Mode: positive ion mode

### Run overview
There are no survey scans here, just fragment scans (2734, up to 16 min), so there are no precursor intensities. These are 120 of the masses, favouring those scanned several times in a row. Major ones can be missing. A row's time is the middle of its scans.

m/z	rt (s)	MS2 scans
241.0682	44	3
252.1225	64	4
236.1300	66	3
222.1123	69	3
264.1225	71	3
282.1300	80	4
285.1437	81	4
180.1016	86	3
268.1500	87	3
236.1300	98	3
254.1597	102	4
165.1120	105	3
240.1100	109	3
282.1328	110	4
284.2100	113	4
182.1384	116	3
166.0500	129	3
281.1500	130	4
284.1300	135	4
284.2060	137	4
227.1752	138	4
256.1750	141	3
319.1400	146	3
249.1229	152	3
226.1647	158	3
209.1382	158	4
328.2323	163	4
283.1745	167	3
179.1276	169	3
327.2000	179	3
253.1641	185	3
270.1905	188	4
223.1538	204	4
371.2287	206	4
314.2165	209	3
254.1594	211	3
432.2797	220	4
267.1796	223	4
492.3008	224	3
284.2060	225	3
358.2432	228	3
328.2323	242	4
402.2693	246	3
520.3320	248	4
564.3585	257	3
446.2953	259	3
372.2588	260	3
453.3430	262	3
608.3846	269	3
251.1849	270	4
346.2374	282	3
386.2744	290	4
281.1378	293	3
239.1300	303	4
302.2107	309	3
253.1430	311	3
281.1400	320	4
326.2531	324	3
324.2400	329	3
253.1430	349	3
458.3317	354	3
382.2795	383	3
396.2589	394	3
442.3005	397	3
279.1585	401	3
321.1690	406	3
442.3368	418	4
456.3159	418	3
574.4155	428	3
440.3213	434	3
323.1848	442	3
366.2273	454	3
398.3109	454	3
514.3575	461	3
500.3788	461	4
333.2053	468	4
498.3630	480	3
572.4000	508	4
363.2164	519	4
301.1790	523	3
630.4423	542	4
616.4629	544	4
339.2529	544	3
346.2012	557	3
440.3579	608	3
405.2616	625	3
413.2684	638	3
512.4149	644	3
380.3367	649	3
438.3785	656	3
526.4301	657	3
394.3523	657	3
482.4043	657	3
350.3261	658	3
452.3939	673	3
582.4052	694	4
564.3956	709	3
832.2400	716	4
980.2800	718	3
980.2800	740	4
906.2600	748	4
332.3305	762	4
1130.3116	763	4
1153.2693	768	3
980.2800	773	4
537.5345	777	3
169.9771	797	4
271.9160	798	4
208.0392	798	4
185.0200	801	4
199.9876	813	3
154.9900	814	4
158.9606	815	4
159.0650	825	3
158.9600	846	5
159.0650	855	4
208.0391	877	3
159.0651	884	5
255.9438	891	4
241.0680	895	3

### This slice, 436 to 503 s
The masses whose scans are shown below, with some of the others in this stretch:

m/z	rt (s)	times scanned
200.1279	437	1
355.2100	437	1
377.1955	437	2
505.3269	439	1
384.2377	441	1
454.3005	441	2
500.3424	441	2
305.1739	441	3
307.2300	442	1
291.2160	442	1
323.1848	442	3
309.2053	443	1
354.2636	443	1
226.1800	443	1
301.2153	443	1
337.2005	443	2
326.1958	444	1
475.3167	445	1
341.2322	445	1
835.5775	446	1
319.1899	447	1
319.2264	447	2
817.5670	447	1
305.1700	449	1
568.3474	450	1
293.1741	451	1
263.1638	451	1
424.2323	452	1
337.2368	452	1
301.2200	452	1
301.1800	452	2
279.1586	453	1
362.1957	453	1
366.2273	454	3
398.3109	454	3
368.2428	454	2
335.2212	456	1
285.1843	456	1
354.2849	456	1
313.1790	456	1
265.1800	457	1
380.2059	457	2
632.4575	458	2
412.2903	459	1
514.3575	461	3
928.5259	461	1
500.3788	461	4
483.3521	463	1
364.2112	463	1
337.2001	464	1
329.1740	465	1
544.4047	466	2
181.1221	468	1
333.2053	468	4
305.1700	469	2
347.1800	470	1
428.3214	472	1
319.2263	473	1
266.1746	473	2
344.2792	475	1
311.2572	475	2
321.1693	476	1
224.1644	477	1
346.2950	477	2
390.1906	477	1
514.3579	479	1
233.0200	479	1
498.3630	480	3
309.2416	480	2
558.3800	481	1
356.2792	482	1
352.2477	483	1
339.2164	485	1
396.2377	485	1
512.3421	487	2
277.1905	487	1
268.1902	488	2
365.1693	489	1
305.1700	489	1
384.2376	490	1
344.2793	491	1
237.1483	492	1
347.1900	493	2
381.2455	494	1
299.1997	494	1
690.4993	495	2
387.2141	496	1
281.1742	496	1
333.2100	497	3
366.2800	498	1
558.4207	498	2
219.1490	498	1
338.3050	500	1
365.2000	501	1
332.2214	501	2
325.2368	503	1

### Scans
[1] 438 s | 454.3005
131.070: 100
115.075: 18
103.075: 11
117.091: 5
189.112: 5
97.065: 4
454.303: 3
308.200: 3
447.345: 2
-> Best ion formula, uncertain: C21H44NO9+.

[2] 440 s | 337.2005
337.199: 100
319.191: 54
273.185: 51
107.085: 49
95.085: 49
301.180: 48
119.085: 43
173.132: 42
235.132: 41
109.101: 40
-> The ion is C19H29O5+.

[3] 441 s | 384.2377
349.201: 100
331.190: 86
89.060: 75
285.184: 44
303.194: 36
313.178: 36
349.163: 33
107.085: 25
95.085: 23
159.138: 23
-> Ion C20H34NO6+, likely [M+NH4]+ of C20H30O6; structure open.

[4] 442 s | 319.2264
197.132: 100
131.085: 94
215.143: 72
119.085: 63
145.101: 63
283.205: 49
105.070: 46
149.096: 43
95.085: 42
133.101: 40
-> The ion is C20H31O3+.

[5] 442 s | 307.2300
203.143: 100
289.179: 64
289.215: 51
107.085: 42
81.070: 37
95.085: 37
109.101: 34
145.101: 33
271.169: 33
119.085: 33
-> Fragments with one fitting formula: 107.085 C8H11+, 95.085 C7H11+, 81.070 C6H9+.

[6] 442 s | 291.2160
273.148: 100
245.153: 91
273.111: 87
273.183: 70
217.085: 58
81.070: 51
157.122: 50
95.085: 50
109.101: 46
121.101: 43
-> Best ion formula, uncertain: C15H31O5+.

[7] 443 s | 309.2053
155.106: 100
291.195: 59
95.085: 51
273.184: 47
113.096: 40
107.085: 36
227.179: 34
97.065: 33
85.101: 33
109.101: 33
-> The ion is C18H29O4+.

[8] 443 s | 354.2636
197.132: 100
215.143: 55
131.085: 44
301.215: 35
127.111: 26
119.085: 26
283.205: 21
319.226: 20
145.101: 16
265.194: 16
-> Best ion formula, uncertain: C20H36NO4+.

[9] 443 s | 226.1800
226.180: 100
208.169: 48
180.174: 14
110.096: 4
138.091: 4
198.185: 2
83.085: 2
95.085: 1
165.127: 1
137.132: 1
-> Fragment formulas: 208.169 C13H22NO+, 180.174 C12H22N+, 138.091 C8H12NO+, 110.096 C7H12N+. Ion C13H24NO2+, likely [M+H]+ of C13H23NO2; structure open.

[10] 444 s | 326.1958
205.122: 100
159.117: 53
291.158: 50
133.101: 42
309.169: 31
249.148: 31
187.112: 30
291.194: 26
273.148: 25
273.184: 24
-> Fragments: 309.169 C17H25O5+, 291.158 C17H23O4+, 249.148 C15H21O3+, 205.122 C13H17O2+. Ion C17H28NO5+, likely [M+NH4]+ of C17H24O5; structure open.

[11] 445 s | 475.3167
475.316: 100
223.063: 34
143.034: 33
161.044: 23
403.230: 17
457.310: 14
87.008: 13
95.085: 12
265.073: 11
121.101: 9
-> The ion is C27H43N2O5+. A better scan would help confirm this.

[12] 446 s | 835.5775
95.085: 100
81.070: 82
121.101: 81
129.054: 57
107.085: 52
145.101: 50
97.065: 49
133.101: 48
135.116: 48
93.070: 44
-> Fragments with one fitting formula: 129.054 C6H9O3+, 107.085 C8H11+, 97.065 C6H9O+, 95.085 C7H11+, 81.070 C6H9+.

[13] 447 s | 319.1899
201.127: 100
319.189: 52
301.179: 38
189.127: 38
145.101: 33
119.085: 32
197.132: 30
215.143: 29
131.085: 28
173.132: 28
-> Assigned ions: 301.179 C19H25O3+, 201.127 C14H17O+. The ion is C19H27O4+.

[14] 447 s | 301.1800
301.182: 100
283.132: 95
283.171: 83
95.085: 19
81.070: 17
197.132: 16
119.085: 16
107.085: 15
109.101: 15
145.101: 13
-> Fragments with one fitting formula: 119.085 C9H11+, 109.101 C8H13+, 107.085 C8H11+, 95.085 C7H11+, 81.070 C6H9+.

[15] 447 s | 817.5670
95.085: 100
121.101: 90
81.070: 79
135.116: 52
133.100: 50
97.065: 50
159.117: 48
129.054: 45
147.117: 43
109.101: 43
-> Fragments with one fitting formula: 135.116 C10H15+, 129.054 C6H9O3+, 97.065 C6H9O+, 95.085 C7H11+, 81.070 C6H9+.

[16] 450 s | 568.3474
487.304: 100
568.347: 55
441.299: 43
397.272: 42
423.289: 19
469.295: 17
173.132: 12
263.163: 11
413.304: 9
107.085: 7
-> Formula candidates: C30H50NO9+, score 0.59. Fragments with one fitting formula: 173.132 C13H17+, 107.085 C8H11+.

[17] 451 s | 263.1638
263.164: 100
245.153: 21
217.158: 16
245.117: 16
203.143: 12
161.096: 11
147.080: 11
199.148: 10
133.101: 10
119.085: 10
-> The ion is C16H23O3+.

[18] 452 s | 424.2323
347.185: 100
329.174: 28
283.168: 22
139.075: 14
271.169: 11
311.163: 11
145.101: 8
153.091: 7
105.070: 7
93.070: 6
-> Ion C22H34NO7+, likely [M+NH4]+ of C22H30O7; structure open.

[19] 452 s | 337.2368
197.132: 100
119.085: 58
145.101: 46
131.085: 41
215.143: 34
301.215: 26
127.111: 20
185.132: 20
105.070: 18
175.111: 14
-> Assigned ions: 301.215 C20H29O2+, 131.085 C10H11+, 127.111 C8H15O+, 119.085 C9H11+. Ion C20H33O4+, likely [M+H]+ of C20H32O4; structure open.

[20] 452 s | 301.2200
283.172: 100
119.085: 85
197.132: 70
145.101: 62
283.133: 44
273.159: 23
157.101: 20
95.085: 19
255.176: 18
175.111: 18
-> Fragments with one fitting formula: 95.085 C7H11+.

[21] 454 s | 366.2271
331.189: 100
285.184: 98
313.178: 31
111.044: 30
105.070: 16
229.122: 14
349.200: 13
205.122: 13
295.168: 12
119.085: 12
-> Ion C20H32NO5+, likely [M+NH4]+ of C20H28O5; structure open.
Chance of each structure for C20H28O5 [M+NH4]+: CC1CC(O)C2(C)C(C(=O)O)=CCCC2C1(C)CCC1=CCOC1=O 0.14; CC1=CCCC2C1(C(=O)O)CCC(C)C2(C)CCC1=CC(O)OC1=O 0.04; not listed 0.82

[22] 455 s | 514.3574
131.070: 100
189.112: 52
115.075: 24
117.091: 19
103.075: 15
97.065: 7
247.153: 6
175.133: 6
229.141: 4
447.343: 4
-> Ion C24H52NO10+, likely [M+NH4]+ of C24H48O10; structure open.
Chance of each structure for C24H48O10 [M+NH4]+: CC(O)COC(C)COC(C)COC(C)COC(C)COC(C)COC(C)COC(C)C(=O)O (in silico) 0.13; CC(O)COC(C)COC(C)COC(C)COC(C)COC(C)COC(C)COCCC(=O)O 0.10; CC(O)COC(C)COC(C)COC(C)C(=O)OC(C)COC(C)COC(C)COC(C)CO 0.04; not listed 0.73

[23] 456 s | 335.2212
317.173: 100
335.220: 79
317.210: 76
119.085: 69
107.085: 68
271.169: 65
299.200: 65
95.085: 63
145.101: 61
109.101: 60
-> The ion is C20H31O4+.

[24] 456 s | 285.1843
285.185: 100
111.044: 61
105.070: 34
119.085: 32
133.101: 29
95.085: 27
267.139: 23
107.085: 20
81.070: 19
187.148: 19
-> The ion is C19H25O2+.

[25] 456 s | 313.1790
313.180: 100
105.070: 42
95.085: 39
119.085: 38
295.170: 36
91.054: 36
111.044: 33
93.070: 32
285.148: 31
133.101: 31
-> Appears at about the same time as scan 21, and together they fit one molecule, C20H28O5, as [M+NH4]+ there and [M+H-2H2O]+ here. So this ion is probably C20H25O3+.

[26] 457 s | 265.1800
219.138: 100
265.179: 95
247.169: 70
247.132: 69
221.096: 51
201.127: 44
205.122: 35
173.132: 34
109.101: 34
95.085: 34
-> The ion is C16H25O3+.

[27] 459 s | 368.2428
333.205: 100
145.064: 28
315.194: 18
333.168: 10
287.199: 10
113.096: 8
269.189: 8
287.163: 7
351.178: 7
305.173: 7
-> Peaks explained: 333.205 C20H29O4+, 145.064 C10H9O+. Ion C20H34NO5+, likely [M+NH4]+ of C20H30O5; structure open.

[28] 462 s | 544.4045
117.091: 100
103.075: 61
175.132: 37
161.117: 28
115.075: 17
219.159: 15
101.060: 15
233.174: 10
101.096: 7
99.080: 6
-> Ion C26H58NO10+, likely [M+NH4]+ of C26H54O10; structure open.
Chance of each structure for C26H54O10 [M+NH4]+: CC(O)COC(C)COC(C)COC(C)COC(C)COC(C)COC(C)COC(C)COCCO (in silico) 0.15; CCOCC(O)COC(C)COC(C)COC(C)COC(C)COC(C)COC(C)COC(C)CO 0.05; CC(CO)OCC(C)OCC(C)OCC(C)OCC(C)OCC(C)OCC(C)OCC(C)OCCO (in silico) 0.05; not listed 0.75

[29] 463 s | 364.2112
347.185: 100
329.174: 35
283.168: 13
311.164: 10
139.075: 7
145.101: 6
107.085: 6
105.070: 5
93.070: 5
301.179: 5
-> Ion C20H30NO5+, likely [M+NH4]+ of C20H26O5; structure open.

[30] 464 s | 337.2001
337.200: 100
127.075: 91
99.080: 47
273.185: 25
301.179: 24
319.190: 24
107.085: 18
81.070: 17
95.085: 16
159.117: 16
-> The ion is C19H29O5+.

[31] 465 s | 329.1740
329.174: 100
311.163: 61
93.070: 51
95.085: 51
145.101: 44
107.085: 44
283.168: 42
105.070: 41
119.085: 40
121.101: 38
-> Elutes with scan 29, and together they fit one molecule, C20H26O5, as [M+NH4]+ there and [M+H-H2O]+ here. That would make the ion C20H25O4+.

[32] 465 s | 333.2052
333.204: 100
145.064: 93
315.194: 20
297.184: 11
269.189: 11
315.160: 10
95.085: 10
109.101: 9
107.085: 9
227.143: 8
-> The ion is C20H29O4+.

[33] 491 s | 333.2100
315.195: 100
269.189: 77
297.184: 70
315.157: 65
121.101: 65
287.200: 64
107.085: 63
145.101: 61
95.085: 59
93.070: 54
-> Fragments with one fitting formula: 107.085 C8H11+, 95.085 C7H11+, 93.070 C7H9+.

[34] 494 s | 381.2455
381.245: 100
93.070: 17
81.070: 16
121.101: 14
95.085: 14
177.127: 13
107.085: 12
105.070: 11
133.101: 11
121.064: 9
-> Formula candidates: C22H37O3S+, score 0.50. Fragments with one fitting formula: 107.085 C8H11+, 105.070 C8H9+, 95.085 C7H11+, 93.070 C7H9+, 81.070 C6H9+.

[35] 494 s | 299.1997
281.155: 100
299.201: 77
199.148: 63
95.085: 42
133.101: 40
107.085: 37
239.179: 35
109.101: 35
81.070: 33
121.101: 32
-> Assigned ions: 199.148 C15H19+, 95.085 C7H11+. The ion is C20H27O2+.
Chance of each structure for C20H28O3 [M+H-H2O]+: hydroxyretinoate, CC(C=CC1=C(C)C(O)CCC1(C)C)=CC=CC(C)=CC(=O)O 0.26; 5,6-epoxyretinoate, CC(C=CC12OC1(C)CCCC2(C)C)=CC=CC(C)=CC(=O)O 0.15; 18-hydroxyretinoate, CC(C=CC1=C(CO)CCCC1(C)C)=CC=CC(C)=CC(=O)O 0.11; Cafestol, CC12CCc3occc3C1CCC13CC(CCC12)C(O)(CO)C3 0.03; not listed 0.45

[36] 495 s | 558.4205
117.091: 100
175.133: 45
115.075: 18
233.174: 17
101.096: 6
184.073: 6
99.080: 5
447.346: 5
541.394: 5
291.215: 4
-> [M+NH4]+ of C27H56O10; best candidate, uncertain: PPG (9), CC(O)COC(C)COC(C)COC(C)COC(C)COC(C)COC(C)COC(C)COC(C)CO.
Chance of each structure for C27H56O10 [M+NH4]+: PPG (9), CC(O)COC(C)COC(C)COC(C)COC(C)COC(C)COC(C)COC(C)COC(C)CO 0.67; not listed 0.33

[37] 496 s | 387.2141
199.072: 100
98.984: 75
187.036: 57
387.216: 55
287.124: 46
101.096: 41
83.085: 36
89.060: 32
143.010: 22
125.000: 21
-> Formula candidates: C16H36O8P+, score 0.57; C21H32NaO5+, score 0.14. If right, neutral C16H35O8P, [M+H]+. Under C16H36O8P+: assigned ions: 199.072 C6H16O5P+, 187.036 C4H12O6P+, 98.984 H4O4P+.

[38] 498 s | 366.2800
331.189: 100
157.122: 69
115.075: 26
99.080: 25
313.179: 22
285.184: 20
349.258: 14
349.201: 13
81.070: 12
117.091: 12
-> Fragments with one fitting formula: 157.122 C9H17O2+, 117.091 C6H13O2+, 115.075 C6H11O2+, 99.080 C6H11O+, 81.070 C6H9+.

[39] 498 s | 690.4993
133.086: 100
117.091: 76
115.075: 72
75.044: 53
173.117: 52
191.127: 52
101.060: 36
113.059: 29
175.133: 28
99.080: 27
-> Ion C33H72NO13+, likely [M+NH4]+ of C33H68O13; structure open.

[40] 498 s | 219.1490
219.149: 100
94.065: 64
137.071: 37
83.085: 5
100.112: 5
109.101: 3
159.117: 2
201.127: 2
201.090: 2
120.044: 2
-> [M+H]+ of C13H18N2O, probably 1-cyclohexyl-3-phenylurea, O=C(Nc1ccccc1)NC1CCCCC1. Likely class: Benzene and substituted derivatives.
Chance of each structure for C13H18N2O [M+H]+: 1-cyclohexyl-3-phenylurea, O=C(Nc1ccccc1)NC1CCCCC1 0.77; not listed 0.23

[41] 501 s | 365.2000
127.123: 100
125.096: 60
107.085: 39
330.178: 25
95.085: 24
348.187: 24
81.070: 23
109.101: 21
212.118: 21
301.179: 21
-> Probably not a sample metabolite as such: calcium adduct ion, CaC16H36NO3Cl+. A better scan would help confirm this.

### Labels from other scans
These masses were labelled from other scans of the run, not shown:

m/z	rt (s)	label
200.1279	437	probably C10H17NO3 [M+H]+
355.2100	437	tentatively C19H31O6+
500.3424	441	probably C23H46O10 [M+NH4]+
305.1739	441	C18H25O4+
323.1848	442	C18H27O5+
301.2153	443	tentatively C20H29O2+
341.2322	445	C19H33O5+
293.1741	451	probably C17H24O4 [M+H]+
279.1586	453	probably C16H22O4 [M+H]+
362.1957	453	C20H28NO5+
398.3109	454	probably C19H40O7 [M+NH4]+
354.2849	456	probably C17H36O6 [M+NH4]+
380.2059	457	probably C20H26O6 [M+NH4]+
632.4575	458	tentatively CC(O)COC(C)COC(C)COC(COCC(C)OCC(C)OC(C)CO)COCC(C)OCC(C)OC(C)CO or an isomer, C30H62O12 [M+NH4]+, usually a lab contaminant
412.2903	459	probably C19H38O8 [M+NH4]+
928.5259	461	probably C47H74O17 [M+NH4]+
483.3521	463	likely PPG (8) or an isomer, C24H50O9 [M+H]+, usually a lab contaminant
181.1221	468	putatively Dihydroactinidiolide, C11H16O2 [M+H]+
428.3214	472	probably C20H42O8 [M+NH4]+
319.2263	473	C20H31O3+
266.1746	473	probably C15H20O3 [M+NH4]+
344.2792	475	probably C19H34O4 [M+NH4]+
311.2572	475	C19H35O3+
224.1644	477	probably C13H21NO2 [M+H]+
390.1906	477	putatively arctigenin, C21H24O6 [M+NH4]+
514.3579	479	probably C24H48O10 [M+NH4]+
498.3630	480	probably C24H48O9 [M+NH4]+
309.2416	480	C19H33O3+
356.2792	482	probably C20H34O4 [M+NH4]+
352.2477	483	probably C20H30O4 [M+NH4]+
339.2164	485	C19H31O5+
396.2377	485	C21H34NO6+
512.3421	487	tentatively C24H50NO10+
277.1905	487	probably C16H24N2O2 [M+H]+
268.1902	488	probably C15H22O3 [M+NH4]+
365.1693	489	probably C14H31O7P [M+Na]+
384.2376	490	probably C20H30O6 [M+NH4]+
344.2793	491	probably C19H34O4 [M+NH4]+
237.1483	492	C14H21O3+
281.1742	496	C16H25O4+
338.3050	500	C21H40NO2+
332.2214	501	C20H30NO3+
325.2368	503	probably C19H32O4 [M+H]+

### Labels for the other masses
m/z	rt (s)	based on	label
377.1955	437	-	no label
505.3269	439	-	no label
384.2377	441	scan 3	probably C20H30O6 [M+NH4]+
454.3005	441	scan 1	tentatively C21H44NO9+
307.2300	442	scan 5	no label
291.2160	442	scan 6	tentatively C15H31O5+
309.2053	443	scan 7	C18H29O4+
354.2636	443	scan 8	tentatively C20H36NO4+
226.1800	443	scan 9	probably C13H23NO2 [M+H]+
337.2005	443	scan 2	C19H29O5+
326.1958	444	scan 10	probably C17H24O5 [M+NH4]+
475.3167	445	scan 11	probably C27H43N2O5+
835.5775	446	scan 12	no label
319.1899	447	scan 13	C19H27O4+
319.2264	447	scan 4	C20H31O3+
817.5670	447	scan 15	no label
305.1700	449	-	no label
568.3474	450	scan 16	no label
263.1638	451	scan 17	C16H23O3+
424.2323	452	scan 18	probably C22H30O7 [M+NH4]+
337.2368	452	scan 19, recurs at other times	probably C20H32O4 [M+H]+ (perhaps background, or a peak's tail)
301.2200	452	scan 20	no label
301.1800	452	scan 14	no label
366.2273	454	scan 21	probably C20H28O5 [M+NH4]+
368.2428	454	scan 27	probably C20H30O5 [M+NH4]+
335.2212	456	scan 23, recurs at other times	C20H31O4+ (perhaps background, or a peak's tail)
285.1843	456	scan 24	C19H25O2+
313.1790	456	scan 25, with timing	probably [M+H-2H2O]+ of the molecule that gives 366.2273 (C20H28O5)
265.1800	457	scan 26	C16H25O3+
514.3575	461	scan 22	probably C24H48O10 [M+NH4]+
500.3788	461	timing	probably [M+NH4]+ of the molecule that gives 483.3521 (likely PPG (8) or an isomer), usually a lab contaminant
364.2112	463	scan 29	probably C20H26O5 [M+NH4]+
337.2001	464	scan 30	C19H29O5+
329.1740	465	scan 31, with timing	probably [M+H-H2O]+ of the molecule that gives 364.2112 (C20H26O5)
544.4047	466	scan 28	probably C26H54O10 [M+NH4]+
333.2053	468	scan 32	C20H29O4+
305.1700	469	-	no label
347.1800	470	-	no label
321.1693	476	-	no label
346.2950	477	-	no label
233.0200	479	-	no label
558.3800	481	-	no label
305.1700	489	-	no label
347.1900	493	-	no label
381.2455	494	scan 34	no label
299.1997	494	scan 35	C20H27O2+
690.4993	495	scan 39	probably C33H68O13 [M+NH4]+
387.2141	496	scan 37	no label
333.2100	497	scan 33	no label
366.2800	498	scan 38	no label
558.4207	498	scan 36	tentatively PPG (9), C27H56O10 [M+NH4]+, usually a lab contaminant
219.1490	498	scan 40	likely 1-cyclohexyl-3-phenylurea, C13H18N2O [M+H]+
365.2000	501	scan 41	probably a calcium adduct ion

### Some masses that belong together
- At 454 s, 2 masses probably come from one molecule, C20H28O5: 366.2273 [M+NH4]+ and 313.1790 [M+H-2H2O]+.
- At 463 s, 2 masses probably come from one molecule, likely PPG (8) or an isomer (C24H50O9), usually a lab contaminant: 483.3521 [M+H]+ and 500.3788 [M+NH4]+.
- At 463 s, 2 masses probably come from one molecule, C20H26O5: 364.2112 [M+NH4]+ and 329.1740 [M+H-H2O]+.